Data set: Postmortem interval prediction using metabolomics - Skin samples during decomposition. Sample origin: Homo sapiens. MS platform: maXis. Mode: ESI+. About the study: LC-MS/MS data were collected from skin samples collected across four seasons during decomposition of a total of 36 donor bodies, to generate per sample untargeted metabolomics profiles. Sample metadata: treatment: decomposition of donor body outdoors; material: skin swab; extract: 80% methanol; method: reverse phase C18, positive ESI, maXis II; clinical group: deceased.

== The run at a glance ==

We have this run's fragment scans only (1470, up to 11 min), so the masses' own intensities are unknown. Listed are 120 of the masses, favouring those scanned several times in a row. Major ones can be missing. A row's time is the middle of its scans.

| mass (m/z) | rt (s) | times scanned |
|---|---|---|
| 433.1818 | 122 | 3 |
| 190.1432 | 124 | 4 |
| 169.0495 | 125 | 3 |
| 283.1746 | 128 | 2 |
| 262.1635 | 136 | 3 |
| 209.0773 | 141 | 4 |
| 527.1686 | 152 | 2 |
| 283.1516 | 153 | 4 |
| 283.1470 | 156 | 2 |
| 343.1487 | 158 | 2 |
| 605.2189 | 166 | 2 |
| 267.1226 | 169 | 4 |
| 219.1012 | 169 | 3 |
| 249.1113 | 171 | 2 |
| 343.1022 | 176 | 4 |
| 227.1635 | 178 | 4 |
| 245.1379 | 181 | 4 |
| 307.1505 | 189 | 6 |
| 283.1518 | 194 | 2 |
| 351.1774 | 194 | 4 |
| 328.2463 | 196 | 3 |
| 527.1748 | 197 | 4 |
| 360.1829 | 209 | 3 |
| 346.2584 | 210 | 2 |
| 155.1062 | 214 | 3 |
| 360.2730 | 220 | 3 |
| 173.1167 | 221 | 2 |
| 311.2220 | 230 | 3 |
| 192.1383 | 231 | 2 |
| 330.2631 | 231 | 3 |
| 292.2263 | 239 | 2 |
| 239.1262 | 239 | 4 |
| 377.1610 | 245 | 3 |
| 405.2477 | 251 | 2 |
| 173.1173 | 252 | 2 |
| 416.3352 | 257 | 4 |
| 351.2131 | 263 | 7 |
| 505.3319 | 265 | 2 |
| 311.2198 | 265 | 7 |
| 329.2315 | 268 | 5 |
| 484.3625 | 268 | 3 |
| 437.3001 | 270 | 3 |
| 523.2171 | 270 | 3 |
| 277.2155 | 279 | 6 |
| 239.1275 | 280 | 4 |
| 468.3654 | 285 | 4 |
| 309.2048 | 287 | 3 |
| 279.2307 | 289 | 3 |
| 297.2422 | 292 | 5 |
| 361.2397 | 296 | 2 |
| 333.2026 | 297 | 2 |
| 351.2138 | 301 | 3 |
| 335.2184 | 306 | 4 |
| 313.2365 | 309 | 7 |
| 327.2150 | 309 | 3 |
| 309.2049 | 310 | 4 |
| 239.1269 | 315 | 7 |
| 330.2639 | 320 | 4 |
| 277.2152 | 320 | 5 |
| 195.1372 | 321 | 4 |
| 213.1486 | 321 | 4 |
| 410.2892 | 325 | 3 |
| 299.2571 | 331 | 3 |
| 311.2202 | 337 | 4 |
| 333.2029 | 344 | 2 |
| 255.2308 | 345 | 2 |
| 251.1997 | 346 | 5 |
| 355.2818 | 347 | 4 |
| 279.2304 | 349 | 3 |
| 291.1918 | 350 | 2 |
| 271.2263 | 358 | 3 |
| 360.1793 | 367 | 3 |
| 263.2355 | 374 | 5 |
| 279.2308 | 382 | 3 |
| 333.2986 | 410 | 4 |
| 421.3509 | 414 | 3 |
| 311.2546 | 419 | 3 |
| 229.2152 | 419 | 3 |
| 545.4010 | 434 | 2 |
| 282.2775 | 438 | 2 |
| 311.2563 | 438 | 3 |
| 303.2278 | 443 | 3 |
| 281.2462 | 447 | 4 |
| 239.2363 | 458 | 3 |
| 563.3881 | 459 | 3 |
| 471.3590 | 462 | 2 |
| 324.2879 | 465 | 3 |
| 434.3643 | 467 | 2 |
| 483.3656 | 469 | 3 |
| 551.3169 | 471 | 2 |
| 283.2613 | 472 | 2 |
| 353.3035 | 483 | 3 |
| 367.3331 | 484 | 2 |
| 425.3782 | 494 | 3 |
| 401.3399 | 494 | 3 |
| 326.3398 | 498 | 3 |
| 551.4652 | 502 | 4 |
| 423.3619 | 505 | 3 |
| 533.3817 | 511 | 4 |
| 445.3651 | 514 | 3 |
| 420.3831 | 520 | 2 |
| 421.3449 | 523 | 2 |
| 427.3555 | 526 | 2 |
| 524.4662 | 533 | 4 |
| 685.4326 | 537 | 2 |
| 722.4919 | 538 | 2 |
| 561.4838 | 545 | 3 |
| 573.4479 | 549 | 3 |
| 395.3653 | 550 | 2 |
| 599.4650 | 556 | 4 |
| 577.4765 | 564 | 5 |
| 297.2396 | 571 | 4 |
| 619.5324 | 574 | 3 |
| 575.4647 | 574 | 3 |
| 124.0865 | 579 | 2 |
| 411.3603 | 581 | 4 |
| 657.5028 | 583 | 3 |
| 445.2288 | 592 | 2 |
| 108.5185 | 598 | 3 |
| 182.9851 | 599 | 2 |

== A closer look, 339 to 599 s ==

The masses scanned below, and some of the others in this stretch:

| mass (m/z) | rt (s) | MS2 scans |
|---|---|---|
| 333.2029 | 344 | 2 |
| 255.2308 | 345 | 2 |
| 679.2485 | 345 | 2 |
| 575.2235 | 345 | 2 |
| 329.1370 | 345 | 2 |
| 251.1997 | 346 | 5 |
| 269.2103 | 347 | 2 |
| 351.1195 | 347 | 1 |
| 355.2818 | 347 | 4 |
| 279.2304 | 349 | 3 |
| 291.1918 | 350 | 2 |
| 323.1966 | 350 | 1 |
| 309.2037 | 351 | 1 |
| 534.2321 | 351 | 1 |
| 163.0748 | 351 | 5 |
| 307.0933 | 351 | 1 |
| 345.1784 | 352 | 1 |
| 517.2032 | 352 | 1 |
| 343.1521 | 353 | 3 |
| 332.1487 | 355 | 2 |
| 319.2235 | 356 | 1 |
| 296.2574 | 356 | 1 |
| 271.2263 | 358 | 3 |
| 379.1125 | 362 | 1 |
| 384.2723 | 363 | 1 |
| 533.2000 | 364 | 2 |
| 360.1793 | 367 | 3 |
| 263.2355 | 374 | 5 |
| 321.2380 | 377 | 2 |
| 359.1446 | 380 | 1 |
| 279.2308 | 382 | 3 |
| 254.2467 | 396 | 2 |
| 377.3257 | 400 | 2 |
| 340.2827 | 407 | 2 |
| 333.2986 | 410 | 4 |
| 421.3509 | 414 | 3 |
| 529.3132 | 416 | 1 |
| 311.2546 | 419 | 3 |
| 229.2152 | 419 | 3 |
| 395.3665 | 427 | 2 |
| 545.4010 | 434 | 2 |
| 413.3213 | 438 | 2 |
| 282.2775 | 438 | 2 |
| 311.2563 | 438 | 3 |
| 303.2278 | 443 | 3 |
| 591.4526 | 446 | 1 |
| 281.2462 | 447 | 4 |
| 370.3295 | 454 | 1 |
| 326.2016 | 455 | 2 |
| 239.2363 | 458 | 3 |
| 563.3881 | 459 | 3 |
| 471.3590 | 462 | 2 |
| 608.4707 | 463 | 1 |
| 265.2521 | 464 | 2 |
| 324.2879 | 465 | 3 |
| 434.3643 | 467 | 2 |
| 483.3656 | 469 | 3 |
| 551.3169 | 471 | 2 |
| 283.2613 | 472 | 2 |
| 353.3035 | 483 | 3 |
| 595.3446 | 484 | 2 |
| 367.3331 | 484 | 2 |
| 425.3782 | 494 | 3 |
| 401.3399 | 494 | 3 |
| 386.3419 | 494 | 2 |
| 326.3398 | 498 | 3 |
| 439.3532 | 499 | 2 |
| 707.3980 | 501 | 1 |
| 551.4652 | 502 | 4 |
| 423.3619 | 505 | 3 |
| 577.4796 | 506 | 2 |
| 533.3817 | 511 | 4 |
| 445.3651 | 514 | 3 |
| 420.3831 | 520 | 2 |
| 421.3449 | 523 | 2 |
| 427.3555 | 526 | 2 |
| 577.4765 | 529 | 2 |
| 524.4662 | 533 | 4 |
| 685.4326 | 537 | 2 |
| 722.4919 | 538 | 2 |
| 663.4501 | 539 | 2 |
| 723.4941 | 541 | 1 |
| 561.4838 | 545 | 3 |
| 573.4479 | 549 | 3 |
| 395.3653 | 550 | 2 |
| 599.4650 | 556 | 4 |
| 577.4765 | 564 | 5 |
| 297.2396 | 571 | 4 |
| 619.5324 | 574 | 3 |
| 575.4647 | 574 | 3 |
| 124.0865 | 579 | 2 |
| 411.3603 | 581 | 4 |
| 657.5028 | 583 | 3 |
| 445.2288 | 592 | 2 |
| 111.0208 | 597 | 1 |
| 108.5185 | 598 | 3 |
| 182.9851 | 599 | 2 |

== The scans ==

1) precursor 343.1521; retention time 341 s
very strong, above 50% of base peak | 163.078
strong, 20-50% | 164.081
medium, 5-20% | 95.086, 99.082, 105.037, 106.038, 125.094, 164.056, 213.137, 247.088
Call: Ion formula probably C20H23O5+. Much of the strong signal is not assigned to this ion.

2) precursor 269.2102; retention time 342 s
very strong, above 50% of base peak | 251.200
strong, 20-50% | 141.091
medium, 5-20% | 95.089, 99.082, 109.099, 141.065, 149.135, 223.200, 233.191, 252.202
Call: Ion C16H29O3+, likely [M+H]+ of C16H28O3; structure open. Estimated probability 0.78.
Peaks:
  251.200 C16H27O2+ (H2O lost)
  233.191 C16H25O+ (2 H2O lost)
  141.091 C8H13O2+ (C8H16O lost)
  99.082 C6H11O+ (C10H18O2 lost)

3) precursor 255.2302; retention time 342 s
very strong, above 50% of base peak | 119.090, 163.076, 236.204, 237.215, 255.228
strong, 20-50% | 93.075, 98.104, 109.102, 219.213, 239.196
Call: Small ions: 109.102 C8H13+.

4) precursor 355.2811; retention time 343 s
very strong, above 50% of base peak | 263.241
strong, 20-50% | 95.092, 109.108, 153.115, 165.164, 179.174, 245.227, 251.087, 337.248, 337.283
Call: The ion is C21H39O4+. A better scan would help confirm this. Much of the strong signal is not assigned to this ion.

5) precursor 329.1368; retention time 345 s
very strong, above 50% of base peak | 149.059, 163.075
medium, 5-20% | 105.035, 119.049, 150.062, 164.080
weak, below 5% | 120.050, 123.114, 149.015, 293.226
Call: Tentatively 2-(2-benzoyloxyethoxy)ethyl 4-methylbenzoate, Cc1ccc(C(=O)OCCOCCOC(=O)c2ccccc2)cc1 (C19H20O5, [M+H]+). Estimated probability 0.59. Class: Benzene and substituted derivatives.
Candidates for C19H20O5 [M+H]+, with the chance of each:
  2-(2-benzoyloxyethoxy)ethyl 4-methylbenzoate, Cc1ccc(C(=O)OCCOCCOC(=O)c2ccccc2)cc1 0.59
  something else 0.41
Peaks:
  163.075 C10H11O2+ (C9H10O3 lost)
  149.059 C9H9O2+ (C10H12O3 lost)
  119.049 C8H7O+
  105.035 C7H5O+

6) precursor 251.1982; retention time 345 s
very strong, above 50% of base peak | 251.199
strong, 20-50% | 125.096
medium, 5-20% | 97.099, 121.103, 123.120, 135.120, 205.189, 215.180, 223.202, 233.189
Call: Ion formula probably C16H27O2+.

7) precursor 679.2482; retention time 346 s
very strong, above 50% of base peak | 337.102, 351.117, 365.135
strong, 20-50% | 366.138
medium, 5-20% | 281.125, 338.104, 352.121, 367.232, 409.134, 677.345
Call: Tentatively 2-(2-benzoyloxyethoxy)ethyl 4-methylbenzoate, Cc1ccc(C(=O)OCCOCCOC(=O)c2ccccc2)cc1 (C19H20O5, [2M+Na]+). Estimated probability 0.55. Class: Benzene and substituted derivatives. This ion alone may not settle the call.
Peaks:
  281.125 C11H21O8+

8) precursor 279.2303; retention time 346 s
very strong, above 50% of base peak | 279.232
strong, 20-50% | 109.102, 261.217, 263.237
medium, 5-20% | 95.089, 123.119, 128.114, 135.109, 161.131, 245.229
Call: Ion formula probably C18H31O2+.

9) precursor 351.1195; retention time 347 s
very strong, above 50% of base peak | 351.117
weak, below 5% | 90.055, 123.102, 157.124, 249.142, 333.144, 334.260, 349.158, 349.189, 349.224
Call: Elutes with scan 5, and together they fit one molecule, C19H20O5, as [M+H]+ there and [M+Na]+ here. The ion is then C19H20NaO5+.

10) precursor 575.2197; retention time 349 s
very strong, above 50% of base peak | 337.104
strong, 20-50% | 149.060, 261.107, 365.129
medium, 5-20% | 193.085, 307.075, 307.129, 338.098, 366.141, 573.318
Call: Ion C31H36NaO9+, likely [M+Na]+ of C31H36O9; structure open. A better scan would help confirm this. Estimated probability 0.73.
Peaks:
  307.129 C18H20NaO3+
  149.060 C9H9O2+

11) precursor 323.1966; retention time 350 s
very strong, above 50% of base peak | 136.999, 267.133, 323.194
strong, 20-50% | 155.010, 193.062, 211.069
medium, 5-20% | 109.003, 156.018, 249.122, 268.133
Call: Formula candidates: C17H27N2O4+ 0.34. Neutral losses: C4H8 to 267.133.

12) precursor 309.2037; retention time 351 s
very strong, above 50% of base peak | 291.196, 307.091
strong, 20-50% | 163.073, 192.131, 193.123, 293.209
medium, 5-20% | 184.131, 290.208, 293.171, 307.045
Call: Ion formula probably C18H29O4+. A better scan would help confirm this.

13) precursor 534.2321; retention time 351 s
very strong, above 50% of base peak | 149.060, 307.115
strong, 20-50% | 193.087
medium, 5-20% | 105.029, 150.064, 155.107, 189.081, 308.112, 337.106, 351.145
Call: Ion C27H36NO10+, likely [M+NH4]+ of C27H32O10; structure open. Estimated probability 0.90. Class: Benzene and substituted derivatives. A better scan would help confirm this.
Candidates for C27H32O10 [M+NH4]+, with the chance of each:
  O=C(CCCC(=O)OCCOCCOC(=O)c1ccccc1)OCCOCCOC(=O)c1ccccc1 (in silico) 0.18
  something else 0.82
Peaks:
  351.145 C18H23O7+ (C9H13NO3 lost)
  308.112 C15H18NO6+
  307.115 C16H19O6+
  193.087 C11H13O3+
  155.107 C9H15O2+
  149.060 C9H9O2+

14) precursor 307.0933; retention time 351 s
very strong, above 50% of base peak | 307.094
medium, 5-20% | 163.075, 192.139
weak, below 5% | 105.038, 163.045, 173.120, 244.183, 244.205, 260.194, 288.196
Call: Ion formula probably C17H16NaO4+.

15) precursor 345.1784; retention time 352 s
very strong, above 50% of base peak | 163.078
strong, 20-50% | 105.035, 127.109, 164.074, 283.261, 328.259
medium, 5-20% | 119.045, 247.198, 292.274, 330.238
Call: Ion formula probably C19H25N2O4+. A better scan would help confirm this. Much of the strong signal is not assigned to this ion.

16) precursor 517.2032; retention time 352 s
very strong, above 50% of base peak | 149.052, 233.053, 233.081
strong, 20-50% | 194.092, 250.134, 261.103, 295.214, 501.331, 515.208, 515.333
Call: Elutes with scan 13, and together they fit one molecule, C27H32O10, as [M+NH4]+ there and [M+H]+ here. The ion is then C27H33O10+.

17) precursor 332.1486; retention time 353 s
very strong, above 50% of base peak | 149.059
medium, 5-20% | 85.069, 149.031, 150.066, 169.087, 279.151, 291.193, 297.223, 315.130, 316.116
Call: Ion formula probably C18H22NO5+. Estimated probability 0.54.
Candidates for C18H18O5 [M+NH4]+, with the chance of each:
  Diethylene glycol dibenzoate, O=C(OCCOCCOC(=O)c1ccccc1)c1ccccc1 0.18
  something else 0.82
Peaks:
  316.116 C17H18NO5+ (CH4 lost)
  169.087 C9H13O3+ (C9H9NO2 lost)
  149.059 C9H9O2+ (C9H13NO3 lost)

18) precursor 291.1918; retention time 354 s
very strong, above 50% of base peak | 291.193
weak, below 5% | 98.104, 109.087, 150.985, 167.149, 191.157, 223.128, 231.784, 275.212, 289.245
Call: This mass peaks at the same time as that of scan 2, and together they fit one molecule, C16H28O3, as [M+H]+ there and [M+Na]+ here. From this scan alone: Ion formula probably C18H27O3+. A better scan would help confirm this.

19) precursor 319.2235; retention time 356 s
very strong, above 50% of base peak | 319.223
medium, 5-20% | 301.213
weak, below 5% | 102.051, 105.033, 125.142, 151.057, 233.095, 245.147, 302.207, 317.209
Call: Formula candidates: C20H31O3+ 0.67; C15H31N2O5+ 0.30. If C20H31O3+: fragments: 301.213 C20H29O2+, 105.033 C7H5O+. Neutral losses: H2O to 301.213.

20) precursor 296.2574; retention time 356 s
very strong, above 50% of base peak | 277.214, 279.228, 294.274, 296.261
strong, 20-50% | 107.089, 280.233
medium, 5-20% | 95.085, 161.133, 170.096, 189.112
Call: Ion formula probably C18H34NO2+.

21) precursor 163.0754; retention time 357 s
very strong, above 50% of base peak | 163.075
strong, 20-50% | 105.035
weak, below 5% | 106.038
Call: The ion is C10H11O2+. Possibly formed in the source. Estimated probability 1.00.
Peaks:
  163.075 C10H11O2+ (precursor)
  105.035 C7H5O+ (C3H6O lost)

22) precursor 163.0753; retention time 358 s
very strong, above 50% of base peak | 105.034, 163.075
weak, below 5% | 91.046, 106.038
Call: Ion formula probably C10H11O2+. Possibly formed in the source. Estimated probability 0.89.
Peaks:
  163.075 C10H11O2+ (precursor)
  105.034 C7H5O+ (C3H6O lost)

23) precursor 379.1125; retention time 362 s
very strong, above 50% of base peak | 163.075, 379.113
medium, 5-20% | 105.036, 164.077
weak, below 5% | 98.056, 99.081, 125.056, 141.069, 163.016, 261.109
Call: Ion formula probably C20H20NaO6+. A better scan would help confirm this. Estimated probability 0.77.
Peaks:
  379.113 C20H20NaO6+ (precursor)
  141.069 C11H9+
  125.056 C5H10NaO2+

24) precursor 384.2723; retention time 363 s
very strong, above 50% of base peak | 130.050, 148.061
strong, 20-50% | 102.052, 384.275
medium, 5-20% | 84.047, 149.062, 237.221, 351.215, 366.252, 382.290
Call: Probably FA 16:1 amide of glutamic acid, C21H37NO5, as [M+H]+. Estimated probability 0.74.
Peaks:
  384.275 C21H38NO5+ (precursor)
  237.221 C16H29O+ (C5H9NO4 lost)
  148.061 C5H10NO4+
  130.050 C5H8NO3+

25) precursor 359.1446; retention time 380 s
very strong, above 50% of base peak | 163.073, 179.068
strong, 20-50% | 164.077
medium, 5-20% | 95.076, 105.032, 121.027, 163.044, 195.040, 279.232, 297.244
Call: The ion is C20H23O6+. A better scan would help confirm this. Much of the strong signal is not assigned to this ion.

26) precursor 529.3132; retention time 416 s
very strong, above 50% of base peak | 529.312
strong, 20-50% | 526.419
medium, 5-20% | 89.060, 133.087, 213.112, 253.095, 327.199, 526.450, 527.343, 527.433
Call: Small ions: 89.060 C4H9O2+. Often a marker: 89.060 (polyethylene glycol unit); isomers are possible.

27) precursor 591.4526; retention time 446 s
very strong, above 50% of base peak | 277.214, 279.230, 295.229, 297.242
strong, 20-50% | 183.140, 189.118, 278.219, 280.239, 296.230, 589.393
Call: No annotation.

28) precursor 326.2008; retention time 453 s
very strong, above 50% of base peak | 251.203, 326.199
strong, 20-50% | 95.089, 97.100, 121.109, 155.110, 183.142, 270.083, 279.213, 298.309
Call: Small ions: 97.100 C7H13+.

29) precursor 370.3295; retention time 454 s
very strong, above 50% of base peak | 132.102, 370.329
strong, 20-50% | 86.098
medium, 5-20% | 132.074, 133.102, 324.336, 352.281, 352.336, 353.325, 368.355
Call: The ion is C22H44NO3+. Estimated probability 0.97.
Peaks:
  370.329 C22H44NO3+ (precursor)
  133.102 C10H13+
  132.102 C6H14NO2+
  86.098 C5H12N+

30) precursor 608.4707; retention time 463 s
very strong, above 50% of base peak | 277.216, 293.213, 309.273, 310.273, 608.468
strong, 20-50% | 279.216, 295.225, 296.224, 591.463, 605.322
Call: Ion formula probably C32H66NO9+. This ion alone may not settle the call. Estimated probability 0.60.
Peaks:
  608.468 C32H66NO9+ (precursor)
  310.273 C19H36NO2+
  296.224 C17H30NO3+
  295.225 C18H31O3+
  293.213 C18H29O3+
  279.216 C14H31O5+
  277.216 C18H29O2+

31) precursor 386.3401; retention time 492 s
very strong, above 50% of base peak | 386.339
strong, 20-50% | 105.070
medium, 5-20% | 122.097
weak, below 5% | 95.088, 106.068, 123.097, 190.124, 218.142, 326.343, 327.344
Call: Ion C26H44NO+, likely [M+H]+ of C26H43NO; structure open. Estimated probability 0.98. Class: Fatty Acyls.
Peaks:
  386.339 C26H44NO+ (precursor)
  190.124 C12H16NO+ (C14H28 lost)
  122.097 C8H12N+
  105.070 C8H9+

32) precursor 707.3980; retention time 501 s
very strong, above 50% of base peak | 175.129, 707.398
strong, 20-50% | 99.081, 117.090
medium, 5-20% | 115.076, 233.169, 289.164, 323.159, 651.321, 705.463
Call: Ion C41H49F2N8O+; neutral C41H48F2N8O, RDBE 21; structure open.
Peaks:
  707.398 C41H49F2N8O+ (precursor)
  233.169 C16H22F+
  99.081 C6H11O+

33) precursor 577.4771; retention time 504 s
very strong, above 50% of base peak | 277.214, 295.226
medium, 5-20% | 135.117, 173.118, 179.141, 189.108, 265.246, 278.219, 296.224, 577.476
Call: The ion is C36H65O5+. Estimated probability 0.98.
Peaks:
  295.226 C18H31O3+
  277.214 C18H29O2+
  173.118 C9H17O3+
  135.117 C10H15+

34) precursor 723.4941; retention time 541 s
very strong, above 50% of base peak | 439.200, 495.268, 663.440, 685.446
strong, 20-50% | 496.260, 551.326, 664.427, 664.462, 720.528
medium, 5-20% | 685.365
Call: The ion is C39H73NaO8P+. This ion alone may not settle the call. Much of the strong signal is not assigned to this ion.

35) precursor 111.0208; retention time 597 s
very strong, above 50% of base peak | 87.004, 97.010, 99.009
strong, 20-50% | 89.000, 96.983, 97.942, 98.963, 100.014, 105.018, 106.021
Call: No confident match or formula.

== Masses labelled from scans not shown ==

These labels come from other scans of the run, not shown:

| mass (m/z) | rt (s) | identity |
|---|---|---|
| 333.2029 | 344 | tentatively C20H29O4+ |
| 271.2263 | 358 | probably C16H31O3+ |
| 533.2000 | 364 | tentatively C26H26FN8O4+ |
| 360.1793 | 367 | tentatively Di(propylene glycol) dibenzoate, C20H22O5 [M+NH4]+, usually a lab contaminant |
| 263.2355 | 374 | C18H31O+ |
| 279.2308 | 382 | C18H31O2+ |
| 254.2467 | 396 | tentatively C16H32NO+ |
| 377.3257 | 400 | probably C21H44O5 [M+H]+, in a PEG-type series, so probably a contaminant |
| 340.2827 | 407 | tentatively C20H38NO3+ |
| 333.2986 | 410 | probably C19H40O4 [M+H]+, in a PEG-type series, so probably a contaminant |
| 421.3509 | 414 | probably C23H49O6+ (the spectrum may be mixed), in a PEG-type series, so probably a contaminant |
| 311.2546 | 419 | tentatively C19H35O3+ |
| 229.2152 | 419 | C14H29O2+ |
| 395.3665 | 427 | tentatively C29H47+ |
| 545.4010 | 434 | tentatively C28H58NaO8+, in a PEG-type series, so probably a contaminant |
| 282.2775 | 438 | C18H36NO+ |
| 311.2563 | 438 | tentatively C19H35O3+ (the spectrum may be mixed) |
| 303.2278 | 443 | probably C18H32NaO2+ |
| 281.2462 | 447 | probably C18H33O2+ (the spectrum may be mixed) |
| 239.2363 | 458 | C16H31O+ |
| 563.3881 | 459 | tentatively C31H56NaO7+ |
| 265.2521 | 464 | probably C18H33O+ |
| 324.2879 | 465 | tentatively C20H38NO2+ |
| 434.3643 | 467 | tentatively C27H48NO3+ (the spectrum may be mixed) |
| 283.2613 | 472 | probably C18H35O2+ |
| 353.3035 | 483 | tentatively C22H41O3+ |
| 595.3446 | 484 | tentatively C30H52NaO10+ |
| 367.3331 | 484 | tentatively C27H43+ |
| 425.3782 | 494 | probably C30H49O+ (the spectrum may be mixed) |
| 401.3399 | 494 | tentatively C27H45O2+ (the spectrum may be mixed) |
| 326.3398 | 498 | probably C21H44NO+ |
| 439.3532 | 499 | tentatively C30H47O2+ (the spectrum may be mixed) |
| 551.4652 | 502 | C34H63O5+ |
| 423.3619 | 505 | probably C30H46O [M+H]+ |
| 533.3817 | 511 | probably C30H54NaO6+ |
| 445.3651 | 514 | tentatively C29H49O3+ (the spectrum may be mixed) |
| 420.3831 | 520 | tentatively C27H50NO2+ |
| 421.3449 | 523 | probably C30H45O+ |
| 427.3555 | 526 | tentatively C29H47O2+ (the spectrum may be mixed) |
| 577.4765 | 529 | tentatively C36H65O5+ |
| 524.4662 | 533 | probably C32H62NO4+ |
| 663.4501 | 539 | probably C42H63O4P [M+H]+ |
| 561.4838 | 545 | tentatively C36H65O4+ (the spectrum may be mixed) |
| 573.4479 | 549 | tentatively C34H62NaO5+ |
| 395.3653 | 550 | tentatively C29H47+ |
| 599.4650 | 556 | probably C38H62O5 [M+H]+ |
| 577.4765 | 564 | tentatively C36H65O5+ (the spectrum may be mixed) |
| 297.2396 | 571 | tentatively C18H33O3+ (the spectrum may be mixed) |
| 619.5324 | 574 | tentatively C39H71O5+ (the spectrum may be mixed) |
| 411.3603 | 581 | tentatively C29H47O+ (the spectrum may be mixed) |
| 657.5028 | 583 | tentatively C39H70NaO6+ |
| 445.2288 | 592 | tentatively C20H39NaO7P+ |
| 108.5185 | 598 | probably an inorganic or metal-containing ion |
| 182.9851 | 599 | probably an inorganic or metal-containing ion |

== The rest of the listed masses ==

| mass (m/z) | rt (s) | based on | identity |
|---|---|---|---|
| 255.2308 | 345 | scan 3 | unknown |
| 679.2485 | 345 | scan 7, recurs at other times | tentatively 2-(2-benzoyloxyethoxy)ethyl 4-methylbenzoate, C19H20O5 [2M+Na]+, usually a lab contaminant (perhaps background, or a peak's tail) |
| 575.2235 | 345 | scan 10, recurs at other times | probably C31H36O9 [M+Na]+ (perhaps background, or a peak's tail) |
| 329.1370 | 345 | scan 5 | tentatively 2-(2-benzoyloxyethoxy)ethyl 4-methylbenzoate, C19H20O5 [M+H]+, usually a lab contaminant |
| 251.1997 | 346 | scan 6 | tentatively C16H27O2+ |
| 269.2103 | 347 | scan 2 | probably C16H28O3 [M+H]+ |
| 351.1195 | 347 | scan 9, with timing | probably [M+Na]+ of the molecule that gives 329.1370 (tentatively 2-(2-benzoyloxyethoxy)ethyl 4-methylbenzoate), usually a lab contaminant |
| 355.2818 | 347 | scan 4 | probably C21H39O4+ (the spectrum may be mixed) |
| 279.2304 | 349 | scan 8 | tentatively C18H31O2+ |
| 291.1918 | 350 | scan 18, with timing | tentatively C18H27O3+, though it may just be [M+Na]+ of the molecule that gives 269.2103 (C16H28O3) |
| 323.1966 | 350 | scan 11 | unknown |
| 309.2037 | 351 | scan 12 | tentatively C18H29O4+ |
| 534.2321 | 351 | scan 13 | probably C27H32O10 [M+NH4]+ |
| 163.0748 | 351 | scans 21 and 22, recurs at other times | C10H11O2+ (perhaps background, or a peak's tail) |
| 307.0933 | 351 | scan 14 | tentatively C17H16NaO4+ |
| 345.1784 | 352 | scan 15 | tentatively C19H25N2O4+ (the spectrum may be mixed) |
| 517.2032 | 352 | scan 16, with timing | probably [M+H]+ of the molecule that gives 534.2321 (C27H32O10) |
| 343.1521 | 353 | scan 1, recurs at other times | tentatively C20H23O5+ (the spectrum may be mixed) (perhaps background, or a peak's tail) |
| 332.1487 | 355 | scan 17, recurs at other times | tentatively C18H22NO5+ (perhaps background, or a peak's tail) |
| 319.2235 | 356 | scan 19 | unknown |
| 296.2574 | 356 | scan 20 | tentatively C18H34NO2+ |
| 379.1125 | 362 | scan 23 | tentatively C20H20NaO6+ |
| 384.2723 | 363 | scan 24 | likely FA 16:1 amide of glutamic acid, C21H37NO5 [M+H]+ |
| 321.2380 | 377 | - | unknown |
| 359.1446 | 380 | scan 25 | probably C20H23O6+ (the spectrum may be mixed) |
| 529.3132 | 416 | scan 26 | unknown |
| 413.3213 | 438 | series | probably an ethoxylated polymer, in a series 44.026 Da apart in neutral mass |
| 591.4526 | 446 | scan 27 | unknown |
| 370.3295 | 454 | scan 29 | C22H44NO3+ |
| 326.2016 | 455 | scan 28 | unknown |
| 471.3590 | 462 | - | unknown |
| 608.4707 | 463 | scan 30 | tentatively C32H66NO9+ |
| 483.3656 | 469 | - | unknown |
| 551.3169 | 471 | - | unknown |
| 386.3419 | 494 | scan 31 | probably C26H43NO [M+H]+ |
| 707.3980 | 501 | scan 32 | C41H49F2N8O+ |
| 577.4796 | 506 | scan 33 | C36H65O5+ |
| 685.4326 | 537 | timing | probably [M+Na]+ of the molecule that gives 663.4501 (C42H63O4P) |
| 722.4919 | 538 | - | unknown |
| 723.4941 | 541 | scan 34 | probably C39H73NaO8P+ (the spectrum may be mixed) |
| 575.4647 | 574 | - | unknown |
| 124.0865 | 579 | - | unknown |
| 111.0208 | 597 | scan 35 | unknown |

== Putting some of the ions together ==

- At 345 s, 2 masses probably come from one molecule, tentatively 2-(2-benzoyloxyethoxy)ethyl 4-methylbenzoate (C19H20O5), usually a lab contaminant: 329.1370 [M+H]+ and 351.1195 [M+Na]+.
- At 351 s, 2 masses probably come from one molecule, C27H32O10: 534.2321 [M+NH4]+ and 517.2032 [M+H]+.
- At 539 s, 2 masses probably come from one molecule, C42H63O4P: 663.4501 [M+H]+ and 685.4326 [M+Na]+.